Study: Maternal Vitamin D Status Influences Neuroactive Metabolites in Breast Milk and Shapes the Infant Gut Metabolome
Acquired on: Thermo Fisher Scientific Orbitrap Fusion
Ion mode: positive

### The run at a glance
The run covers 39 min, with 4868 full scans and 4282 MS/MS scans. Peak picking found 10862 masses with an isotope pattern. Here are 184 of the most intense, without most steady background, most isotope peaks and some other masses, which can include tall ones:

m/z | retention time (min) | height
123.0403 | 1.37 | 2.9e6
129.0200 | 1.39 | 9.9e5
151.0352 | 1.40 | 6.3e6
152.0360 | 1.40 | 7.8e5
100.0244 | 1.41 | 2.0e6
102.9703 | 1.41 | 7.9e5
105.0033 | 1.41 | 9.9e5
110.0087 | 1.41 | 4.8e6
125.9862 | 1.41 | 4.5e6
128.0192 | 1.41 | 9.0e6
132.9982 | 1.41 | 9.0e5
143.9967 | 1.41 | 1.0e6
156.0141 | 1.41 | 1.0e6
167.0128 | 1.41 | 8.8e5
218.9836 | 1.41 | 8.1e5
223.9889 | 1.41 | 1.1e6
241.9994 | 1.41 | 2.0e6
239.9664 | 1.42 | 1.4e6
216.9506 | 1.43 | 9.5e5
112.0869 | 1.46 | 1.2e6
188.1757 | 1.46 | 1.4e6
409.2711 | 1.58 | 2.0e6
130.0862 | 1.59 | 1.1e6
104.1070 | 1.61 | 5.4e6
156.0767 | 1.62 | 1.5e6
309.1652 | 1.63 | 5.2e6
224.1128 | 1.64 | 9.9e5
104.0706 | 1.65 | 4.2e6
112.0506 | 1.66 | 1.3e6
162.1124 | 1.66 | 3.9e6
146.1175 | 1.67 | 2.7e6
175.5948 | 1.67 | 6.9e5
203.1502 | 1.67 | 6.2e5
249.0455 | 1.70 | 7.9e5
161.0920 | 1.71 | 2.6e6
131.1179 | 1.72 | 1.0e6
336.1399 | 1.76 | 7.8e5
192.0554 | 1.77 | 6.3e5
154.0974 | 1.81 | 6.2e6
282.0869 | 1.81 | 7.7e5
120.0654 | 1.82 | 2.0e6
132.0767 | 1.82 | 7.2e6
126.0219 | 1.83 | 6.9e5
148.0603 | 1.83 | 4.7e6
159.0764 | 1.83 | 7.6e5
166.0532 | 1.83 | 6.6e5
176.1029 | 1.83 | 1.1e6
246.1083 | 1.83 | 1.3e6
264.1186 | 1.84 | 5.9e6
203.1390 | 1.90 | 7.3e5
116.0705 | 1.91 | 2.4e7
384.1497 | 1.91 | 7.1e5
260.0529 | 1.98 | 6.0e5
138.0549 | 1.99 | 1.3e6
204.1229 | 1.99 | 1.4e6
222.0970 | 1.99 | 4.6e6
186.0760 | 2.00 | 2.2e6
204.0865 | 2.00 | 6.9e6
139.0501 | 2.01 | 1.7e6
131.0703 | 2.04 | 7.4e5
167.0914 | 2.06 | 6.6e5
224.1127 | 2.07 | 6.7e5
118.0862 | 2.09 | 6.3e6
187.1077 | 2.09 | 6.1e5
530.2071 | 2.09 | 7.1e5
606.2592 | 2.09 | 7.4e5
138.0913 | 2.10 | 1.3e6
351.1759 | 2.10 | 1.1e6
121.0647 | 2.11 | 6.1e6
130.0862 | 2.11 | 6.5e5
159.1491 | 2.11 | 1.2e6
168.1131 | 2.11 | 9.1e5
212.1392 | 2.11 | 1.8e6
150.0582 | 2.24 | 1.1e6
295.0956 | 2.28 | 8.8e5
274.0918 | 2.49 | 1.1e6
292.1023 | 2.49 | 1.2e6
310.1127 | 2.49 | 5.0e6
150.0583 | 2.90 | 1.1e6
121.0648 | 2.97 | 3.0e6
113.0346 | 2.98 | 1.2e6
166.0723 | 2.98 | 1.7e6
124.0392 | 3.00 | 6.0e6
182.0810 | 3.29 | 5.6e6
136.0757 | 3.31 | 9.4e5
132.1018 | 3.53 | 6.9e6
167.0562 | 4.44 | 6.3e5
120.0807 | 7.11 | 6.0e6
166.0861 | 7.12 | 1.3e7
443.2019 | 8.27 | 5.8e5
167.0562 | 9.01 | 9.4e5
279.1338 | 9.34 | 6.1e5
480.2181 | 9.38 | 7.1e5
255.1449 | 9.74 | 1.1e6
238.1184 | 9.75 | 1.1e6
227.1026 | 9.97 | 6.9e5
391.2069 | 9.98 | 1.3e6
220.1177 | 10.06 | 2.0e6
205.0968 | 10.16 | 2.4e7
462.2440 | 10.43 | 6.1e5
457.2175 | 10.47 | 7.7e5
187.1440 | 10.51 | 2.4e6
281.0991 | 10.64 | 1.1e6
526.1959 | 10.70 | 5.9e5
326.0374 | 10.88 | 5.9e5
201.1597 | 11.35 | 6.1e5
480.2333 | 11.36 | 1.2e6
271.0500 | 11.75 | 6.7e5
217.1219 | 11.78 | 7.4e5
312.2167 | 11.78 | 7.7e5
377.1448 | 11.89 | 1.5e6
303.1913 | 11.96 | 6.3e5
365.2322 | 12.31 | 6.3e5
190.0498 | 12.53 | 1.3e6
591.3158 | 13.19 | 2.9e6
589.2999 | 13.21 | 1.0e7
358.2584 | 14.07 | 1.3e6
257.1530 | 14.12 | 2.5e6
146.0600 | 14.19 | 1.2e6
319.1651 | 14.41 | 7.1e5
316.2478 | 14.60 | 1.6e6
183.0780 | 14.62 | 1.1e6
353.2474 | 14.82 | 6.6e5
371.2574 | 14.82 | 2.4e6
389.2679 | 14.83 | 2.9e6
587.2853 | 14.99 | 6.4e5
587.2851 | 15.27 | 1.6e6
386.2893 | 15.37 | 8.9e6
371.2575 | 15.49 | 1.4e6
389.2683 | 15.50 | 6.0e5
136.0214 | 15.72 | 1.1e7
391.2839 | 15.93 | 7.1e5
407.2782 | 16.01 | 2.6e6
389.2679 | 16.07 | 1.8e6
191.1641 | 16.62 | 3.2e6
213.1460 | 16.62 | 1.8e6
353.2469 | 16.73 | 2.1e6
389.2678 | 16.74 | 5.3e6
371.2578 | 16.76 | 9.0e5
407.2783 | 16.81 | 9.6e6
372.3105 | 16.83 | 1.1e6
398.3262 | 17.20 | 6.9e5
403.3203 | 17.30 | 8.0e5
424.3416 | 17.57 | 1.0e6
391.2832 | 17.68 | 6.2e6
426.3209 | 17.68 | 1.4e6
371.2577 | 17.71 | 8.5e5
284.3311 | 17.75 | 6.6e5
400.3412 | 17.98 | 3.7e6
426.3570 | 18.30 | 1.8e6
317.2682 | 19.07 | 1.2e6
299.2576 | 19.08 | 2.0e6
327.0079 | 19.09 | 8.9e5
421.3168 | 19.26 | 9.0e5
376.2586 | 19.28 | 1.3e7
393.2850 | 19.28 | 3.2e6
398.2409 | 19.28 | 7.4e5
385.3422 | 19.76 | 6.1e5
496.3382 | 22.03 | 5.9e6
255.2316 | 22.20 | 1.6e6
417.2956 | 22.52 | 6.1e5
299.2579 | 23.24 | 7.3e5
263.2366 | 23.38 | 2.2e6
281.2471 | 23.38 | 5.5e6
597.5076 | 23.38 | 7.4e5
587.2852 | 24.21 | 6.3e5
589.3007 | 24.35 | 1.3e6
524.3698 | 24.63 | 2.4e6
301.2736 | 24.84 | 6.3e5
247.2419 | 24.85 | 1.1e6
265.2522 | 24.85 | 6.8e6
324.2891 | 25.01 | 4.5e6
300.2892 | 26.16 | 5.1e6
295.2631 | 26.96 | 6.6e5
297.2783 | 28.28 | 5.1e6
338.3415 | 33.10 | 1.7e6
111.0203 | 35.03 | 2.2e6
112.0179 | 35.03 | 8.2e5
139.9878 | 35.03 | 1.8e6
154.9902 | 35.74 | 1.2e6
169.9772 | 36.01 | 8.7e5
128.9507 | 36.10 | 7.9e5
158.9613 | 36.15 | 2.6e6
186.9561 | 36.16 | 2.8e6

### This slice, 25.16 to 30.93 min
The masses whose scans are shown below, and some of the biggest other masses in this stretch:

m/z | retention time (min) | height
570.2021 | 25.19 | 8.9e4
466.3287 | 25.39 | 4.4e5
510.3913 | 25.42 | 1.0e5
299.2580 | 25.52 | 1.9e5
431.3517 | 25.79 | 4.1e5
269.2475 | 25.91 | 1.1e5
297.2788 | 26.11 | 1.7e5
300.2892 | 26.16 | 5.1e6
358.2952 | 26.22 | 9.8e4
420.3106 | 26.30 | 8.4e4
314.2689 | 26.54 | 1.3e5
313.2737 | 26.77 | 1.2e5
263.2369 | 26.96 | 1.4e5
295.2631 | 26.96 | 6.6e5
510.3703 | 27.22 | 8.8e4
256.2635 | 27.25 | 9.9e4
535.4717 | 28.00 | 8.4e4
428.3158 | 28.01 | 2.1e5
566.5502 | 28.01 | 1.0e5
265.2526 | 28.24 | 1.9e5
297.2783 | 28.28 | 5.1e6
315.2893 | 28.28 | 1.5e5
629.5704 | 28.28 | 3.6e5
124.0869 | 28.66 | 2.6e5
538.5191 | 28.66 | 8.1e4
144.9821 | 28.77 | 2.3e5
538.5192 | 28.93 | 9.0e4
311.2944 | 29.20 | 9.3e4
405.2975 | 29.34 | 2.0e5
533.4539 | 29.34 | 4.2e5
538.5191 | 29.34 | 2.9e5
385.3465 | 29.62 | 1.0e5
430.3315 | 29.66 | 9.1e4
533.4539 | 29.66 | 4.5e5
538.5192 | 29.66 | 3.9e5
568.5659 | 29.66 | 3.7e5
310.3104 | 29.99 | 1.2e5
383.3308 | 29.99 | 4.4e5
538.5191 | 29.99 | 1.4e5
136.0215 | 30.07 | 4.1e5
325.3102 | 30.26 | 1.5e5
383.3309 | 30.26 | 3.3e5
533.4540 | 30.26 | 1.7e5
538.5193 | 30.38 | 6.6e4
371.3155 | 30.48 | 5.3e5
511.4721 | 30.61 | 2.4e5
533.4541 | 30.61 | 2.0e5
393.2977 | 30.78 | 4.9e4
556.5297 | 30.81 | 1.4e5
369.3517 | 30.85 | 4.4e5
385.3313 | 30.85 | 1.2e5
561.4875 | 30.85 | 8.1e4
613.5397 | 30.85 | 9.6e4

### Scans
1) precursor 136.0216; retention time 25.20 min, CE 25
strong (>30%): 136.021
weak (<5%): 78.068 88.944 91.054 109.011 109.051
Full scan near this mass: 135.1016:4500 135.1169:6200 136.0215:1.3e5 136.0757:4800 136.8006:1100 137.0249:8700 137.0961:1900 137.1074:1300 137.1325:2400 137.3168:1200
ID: Ion formula C7H6NS+; adduct and structure open.
Peaks: 109.011: C6H5S+ | 136.021: C7H6NS+ (precursor)

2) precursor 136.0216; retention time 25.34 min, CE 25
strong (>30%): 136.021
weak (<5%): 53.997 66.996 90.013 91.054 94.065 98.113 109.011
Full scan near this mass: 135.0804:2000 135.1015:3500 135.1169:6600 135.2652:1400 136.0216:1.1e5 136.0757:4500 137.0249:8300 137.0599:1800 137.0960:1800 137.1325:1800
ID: Ion formula C7H6NS+; adduct and structure open.

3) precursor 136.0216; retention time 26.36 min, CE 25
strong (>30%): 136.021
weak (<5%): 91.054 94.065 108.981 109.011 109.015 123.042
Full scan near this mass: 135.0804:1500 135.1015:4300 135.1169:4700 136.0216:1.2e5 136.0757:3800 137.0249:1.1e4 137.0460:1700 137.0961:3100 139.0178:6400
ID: Ion formula C7H6NS+; adduct and structure open.

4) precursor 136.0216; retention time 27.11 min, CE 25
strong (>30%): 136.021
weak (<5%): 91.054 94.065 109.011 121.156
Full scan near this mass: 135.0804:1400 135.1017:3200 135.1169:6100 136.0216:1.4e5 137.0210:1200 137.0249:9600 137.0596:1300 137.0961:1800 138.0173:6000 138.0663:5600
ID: Ion formula C7H6NS+; adduct and structure open.

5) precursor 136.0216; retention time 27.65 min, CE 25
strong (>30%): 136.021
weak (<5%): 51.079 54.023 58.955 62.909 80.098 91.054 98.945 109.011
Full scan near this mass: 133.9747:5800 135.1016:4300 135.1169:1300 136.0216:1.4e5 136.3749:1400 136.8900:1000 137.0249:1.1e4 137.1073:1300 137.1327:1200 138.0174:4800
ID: Ion formula C7H6NS+; adduct and structure open.

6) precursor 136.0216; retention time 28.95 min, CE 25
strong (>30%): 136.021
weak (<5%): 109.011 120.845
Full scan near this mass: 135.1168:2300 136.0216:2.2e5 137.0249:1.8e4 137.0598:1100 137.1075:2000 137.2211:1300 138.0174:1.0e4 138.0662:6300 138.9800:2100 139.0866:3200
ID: Ion formula C7H6NS+; adduct and structure open. A better scan would help confirm this.
Peaks: 109.011: C6H5S+ | 136.021: C7H6NS+ (precursor)

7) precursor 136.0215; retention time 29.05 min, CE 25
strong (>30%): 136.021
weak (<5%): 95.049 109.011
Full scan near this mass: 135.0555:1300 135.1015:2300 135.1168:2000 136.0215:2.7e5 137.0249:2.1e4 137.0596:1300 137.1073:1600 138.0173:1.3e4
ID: Ion formula C7H6NS+; adduct and structure open.
Peaks: 109.011: C6H5S+ | 136.021: C7H6NS+ (precursor)

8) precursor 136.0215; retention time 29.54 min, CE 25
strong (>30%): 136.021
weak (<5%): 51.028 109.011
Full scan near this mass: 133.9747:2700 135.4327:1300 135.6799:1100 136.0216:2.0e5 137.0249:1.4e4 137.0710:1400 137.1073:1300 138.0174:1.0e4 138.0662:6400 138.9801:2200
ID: Ion formula C7H6NS+; adduct and structure open. A better scan would help confirm this.
Peaks: 109.011: C6H5S+ | 136.021: C7H6NS+ (precursor)

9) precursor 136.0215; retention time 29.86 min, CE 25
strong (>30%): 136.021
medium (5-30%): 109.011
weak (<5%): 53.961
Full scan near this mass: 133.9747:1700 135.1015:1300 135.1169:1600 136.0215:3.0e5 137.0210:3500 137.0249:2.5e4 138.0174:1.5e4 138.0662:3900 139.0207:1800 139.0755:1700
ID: Ion formula C7H6NS+; adduct and structure open. A better scan would help confirm this.
Peaks: 109.011: C6H5S+ | 136.021: C7H6NS+ (precursor)

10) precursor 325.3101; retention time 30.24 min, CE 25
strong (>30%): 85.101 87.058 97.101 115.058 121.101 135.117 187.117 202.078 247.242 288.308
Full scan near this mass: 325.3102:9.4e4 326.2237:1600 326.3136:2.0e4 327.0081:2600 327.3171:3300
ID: Ion formula probably C21H41O2+. A better scan would help confirm this. Some main peaks are unassigned, so the spectrum may be mixed.

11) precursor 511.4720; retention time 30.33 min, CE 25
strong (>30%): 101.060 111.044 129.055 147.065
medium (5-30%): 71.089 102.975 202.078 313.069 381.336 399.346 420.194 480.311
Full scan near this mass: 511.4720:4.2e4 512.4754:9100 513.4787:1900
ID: Ion formula C32H63O4+; adduct and structure open. Class: Fatty Acyls.
Peaks: 101.060: C5H9O2+ | 111.044: C6H7O2+ | 129.055: C6H9O3+ | 147.065: C6H11O4+ | 381.336: C24H45O3+ | 399.346: C24H47O4+

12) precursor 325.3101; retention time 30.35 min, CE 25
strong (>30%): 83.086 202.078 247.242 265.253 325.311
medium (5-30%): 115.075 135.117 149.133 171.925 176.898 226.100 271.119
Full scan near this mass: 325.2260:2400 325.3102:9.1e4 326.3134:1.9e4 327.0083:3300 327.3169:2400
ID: Probably FA 18:1 ester of propanol, C21H40O2, as [M+H]+.
Peaks: 83.086: C6H11+ | 115.075: C6H11O2+ | 135.117: C10H15+ | 149.133: C11H17+ | 247.242: C18H31+ | 265.253: C18H33O+ | 325.311: C21H41O2+ (precursor)

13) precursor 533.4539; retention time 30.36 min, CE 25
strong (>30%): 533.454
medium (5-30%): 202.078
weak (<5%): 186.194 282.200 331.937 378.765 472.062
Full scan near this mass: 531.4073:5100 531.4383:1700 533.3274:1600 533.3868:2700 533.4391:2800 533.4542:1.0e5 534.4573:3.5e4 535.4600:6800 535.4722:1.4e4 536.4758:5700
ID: Ion formula C32H62NaO4+; adduct and structure open. This ion alone may not settle the call.

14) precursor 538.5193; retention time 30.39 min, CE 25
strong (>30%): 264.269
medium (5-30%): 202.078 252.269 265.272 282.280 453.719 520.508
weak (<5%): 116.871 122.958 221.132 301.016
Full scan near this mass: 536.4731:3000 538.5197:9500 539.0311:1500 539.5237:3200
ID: Lipid: Cer 18:1;O2/16:0 (C34H67NO3, [M+H]+). Double-bond positions are not determined.
Peaks: 252.269: C17H34N+ | 264.269: C18H34N+ | 282.280: C18H36NO+ | 520.508: C34H66NO2+

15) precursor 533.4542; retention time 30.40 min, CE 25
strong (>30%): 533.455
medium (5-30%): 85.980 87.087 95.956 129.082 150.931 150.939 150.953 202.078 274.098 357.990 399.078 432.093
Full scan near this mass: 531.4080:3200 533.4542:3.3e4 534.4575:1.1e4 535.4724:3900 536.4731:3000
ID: Ion formula C32H62NaO4+; adduct and structure open. This ion alone may not settle the call.

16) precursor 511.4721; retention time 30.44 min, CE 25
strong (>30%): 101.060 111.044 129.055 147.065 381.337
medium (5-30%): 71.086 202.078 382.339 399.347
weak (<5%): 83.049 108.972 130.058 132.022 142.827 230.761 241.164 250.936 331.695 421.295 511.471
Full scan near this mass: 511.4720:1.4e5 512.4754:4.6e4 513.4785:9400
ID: Ion formula C32H63O4+; adduct and structure open. Class: Fatty Acyls.
Peaks: 71.086: C5H11+ | 83.049: C5H7O+ | 101.060: C5H9O2+ | 111.044: C6H7O2+ | 129.055: C6H9O3+ | 147.065: C6H11O4+ | 381.337: C24H45O3+ | 399.347: C24H47O4+ | 511.471: C32H63O4+ (precursor)

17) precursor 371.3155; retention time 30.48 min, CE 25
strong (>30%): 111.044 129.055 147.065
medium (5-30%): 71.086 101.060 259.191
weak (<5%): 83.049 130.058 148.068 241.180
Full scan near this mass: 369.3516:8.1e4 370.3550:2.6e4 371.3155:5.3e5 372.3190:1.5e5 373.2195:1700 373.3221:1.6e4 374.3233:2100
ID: Di(2-ethylhexyl) adipate, C22H42O4, [M+H]+, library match (level 2). SMILES CCCCC(CC)COC(=O)CCCCC(=O)OCC(CC)CCCC. Compound class: Lipids and lipid-like molecules > Fatty Acyls.
Peaks: 71.086: C5H11+ | 101.060: C5H9O2+ | 111.044: C6H7O2+ | 129.055: C6H9O3+ | 147.065: C6H11O4+ | 241.180: C14H25O3+ | 259.191: C14H27O4+

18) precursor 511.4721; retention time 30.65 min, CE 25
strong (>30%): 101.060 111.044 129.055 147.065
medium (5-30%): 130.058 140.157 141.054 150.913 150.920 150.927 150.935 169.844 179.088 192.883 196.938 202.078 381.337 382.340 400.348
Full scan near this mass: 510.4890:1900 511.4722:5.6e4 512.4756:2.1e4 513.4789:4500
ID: Ion formula C32H63O4+; adduct and structure open. Class: Fatty Acyls.
Peaks: 101.060: C5H9O2+ | 111.044: C6H7O2+ | 129.055: C6H9O3+ | 141.054: C7H9O3+ | 147.065: C6H11O4+ | 381.337: C24H45O3+

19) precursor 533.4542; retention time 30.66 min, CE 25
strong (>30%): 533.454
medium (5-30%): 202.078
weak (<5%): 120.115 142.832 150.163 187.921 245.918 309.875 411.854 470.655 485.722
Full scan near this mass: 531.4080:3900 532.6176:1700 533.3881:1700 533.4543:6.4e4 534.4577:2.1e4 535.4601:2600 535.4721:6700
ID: Ion formula C32H62NaO4+; adduct and structure open. This ion alone may not settle the call.

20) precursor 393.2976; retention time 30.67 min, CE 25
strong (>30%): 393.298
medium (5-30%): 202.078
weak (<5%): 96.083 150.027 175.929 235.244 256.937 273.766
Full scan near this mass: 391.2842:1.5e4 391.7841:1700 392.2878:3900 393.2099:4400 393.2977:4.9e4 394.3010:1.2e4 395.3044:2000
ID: Ion formula C22H42NaO4+; adduct and structure open. This ion alone may not settle the call.

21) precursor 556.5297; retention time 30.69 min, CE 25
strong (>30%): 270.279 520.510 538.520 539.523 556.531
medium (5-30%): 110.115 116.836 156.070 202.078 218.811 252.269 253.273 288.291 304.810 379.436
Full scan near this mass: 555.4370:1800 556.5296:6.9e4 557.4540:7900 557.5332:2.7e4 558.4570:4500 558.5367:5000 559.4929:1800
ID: Ion C34H70NO4+, likely [M+H]+ of C34H69NO4; structure open. Class: Sphingolipids.
Peaks: 252.269: C17H34N+ | 270.279: C17H36NO+ | 520.510: C34H66NO2+ | 538.520: C34H68NO3+ | 556.531: C34H70NO4+ (precursor)

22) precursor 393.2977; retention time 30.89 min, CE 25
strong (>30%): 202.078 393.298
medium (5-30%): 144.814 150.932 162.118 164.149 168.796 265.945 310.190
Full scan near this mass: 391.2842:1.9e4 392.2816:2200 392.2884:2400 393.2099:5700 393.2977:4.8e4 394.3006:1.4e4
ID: Ion formula C22H42NaO4+; adduct and structure open. This ion alone may not settle the call.

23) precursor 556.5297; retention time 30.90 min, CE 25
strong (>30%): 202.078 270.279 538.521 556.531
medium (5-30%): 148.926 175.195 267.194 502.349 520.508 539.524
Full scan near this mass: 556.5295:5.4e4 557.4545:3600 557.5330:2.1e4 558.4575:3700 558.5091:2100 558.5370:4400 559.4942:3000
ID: A weak lead: Cer 34:0;O3, C34H69NO4, [M+H]+.
Peaks: 270.279: C17H36NO+ | 520.508: C34H66NO2+ | 538.521: C34H68NO3+ | 556.531: C34H70NO4+ (precursor)

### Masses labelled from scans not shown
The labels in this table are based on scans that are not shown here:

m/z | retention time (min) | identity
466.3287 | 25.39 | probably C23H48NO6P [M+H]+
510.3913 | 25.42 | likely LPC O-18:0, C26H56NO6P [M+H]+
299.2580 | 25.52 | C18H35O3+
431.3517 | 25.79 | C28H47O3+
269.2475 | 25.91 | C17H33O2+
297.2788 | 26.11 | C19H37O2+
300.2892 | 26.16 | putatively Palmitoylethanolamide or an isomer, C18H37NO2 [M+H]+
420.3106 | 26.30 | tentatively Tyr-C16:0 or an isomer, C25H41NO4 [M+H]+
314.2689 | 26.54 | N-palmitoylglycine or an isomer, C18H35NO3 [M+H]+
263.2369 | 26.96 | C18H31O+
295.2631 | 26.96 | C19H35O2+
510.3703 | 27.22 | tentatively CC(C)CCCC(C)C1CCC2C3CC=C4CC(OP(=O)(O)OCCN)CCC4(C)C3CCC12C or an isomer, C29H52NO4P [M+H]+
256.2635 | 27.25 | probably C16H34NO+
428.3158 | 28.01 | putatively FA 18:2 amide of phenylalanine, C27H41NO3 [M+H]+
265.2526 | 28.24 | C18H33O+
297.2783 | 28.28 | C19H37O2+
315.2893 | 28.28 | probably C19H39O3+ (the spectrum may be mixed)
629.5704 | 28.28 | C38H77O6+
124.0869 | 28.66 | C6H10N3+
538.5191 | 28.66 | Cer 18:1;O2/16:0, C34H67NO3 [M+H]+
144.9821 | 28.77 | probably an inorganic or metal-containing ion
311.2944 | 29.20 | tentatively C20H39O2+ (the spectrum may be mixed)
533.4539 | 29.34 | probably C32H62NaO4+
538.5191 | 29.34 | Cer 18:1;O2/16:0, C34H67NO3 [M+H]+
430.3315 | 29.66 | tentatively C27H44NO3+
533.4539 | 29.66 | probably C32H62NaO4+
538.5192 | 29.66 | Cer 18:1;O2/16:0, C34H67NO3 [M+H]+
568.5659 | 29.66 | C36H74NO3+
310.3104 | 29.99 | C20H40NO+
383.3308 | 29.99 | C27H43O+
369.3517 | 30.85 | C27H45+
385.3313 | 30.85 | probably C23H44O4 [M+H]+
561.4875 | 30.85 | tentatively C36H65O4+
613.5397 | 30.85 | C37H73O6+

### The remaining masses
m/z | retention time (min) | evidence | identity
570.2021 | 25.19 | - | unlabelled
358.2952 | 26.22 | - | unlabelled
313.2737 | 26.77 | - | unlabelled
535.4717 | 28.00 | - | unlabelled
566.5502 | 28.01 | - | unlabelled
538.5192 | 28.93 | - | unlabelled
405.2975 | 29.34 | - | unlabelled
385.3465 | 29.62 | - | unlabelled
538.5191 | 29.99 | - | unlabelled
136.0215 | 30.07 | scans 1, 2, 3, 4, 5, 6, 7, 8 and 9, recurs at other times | C7H6NS+ (perhaps background, or a peak's tail)
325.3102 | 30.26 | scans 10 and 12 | likely FA 18:1 ester of propanol, C21H40O2 [M+H]+, usually a lab contaminant
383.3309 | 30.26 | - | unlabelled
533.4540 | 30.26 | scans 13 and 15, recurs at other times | probably C32H62NaO4+ (perhaps background, or a peak's tail)
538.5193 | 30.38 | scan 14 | Cer 18:1;O2/16:0, C34H67NO3 [M+H]+
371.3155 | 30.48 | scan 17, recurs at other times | putatively Di(2-ethylhexyl) adipate, C22H42O4 [M+H]+, usually a lab contaminant (perhaps background, or a peak's tail)
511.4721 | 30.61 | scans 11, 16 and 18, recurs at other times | C32H63O4+ (perhaps background, or a peak's tail)
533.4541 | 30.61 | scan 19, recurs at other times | probably C32H62NaO4+ (perhaps background, or a peak's tail)
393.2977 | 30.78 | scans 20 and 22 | probably C22H42NaO4+
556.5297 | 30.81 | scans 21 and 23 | tentatively Cer 34:0;O3, C34H69NO4 [M+H]+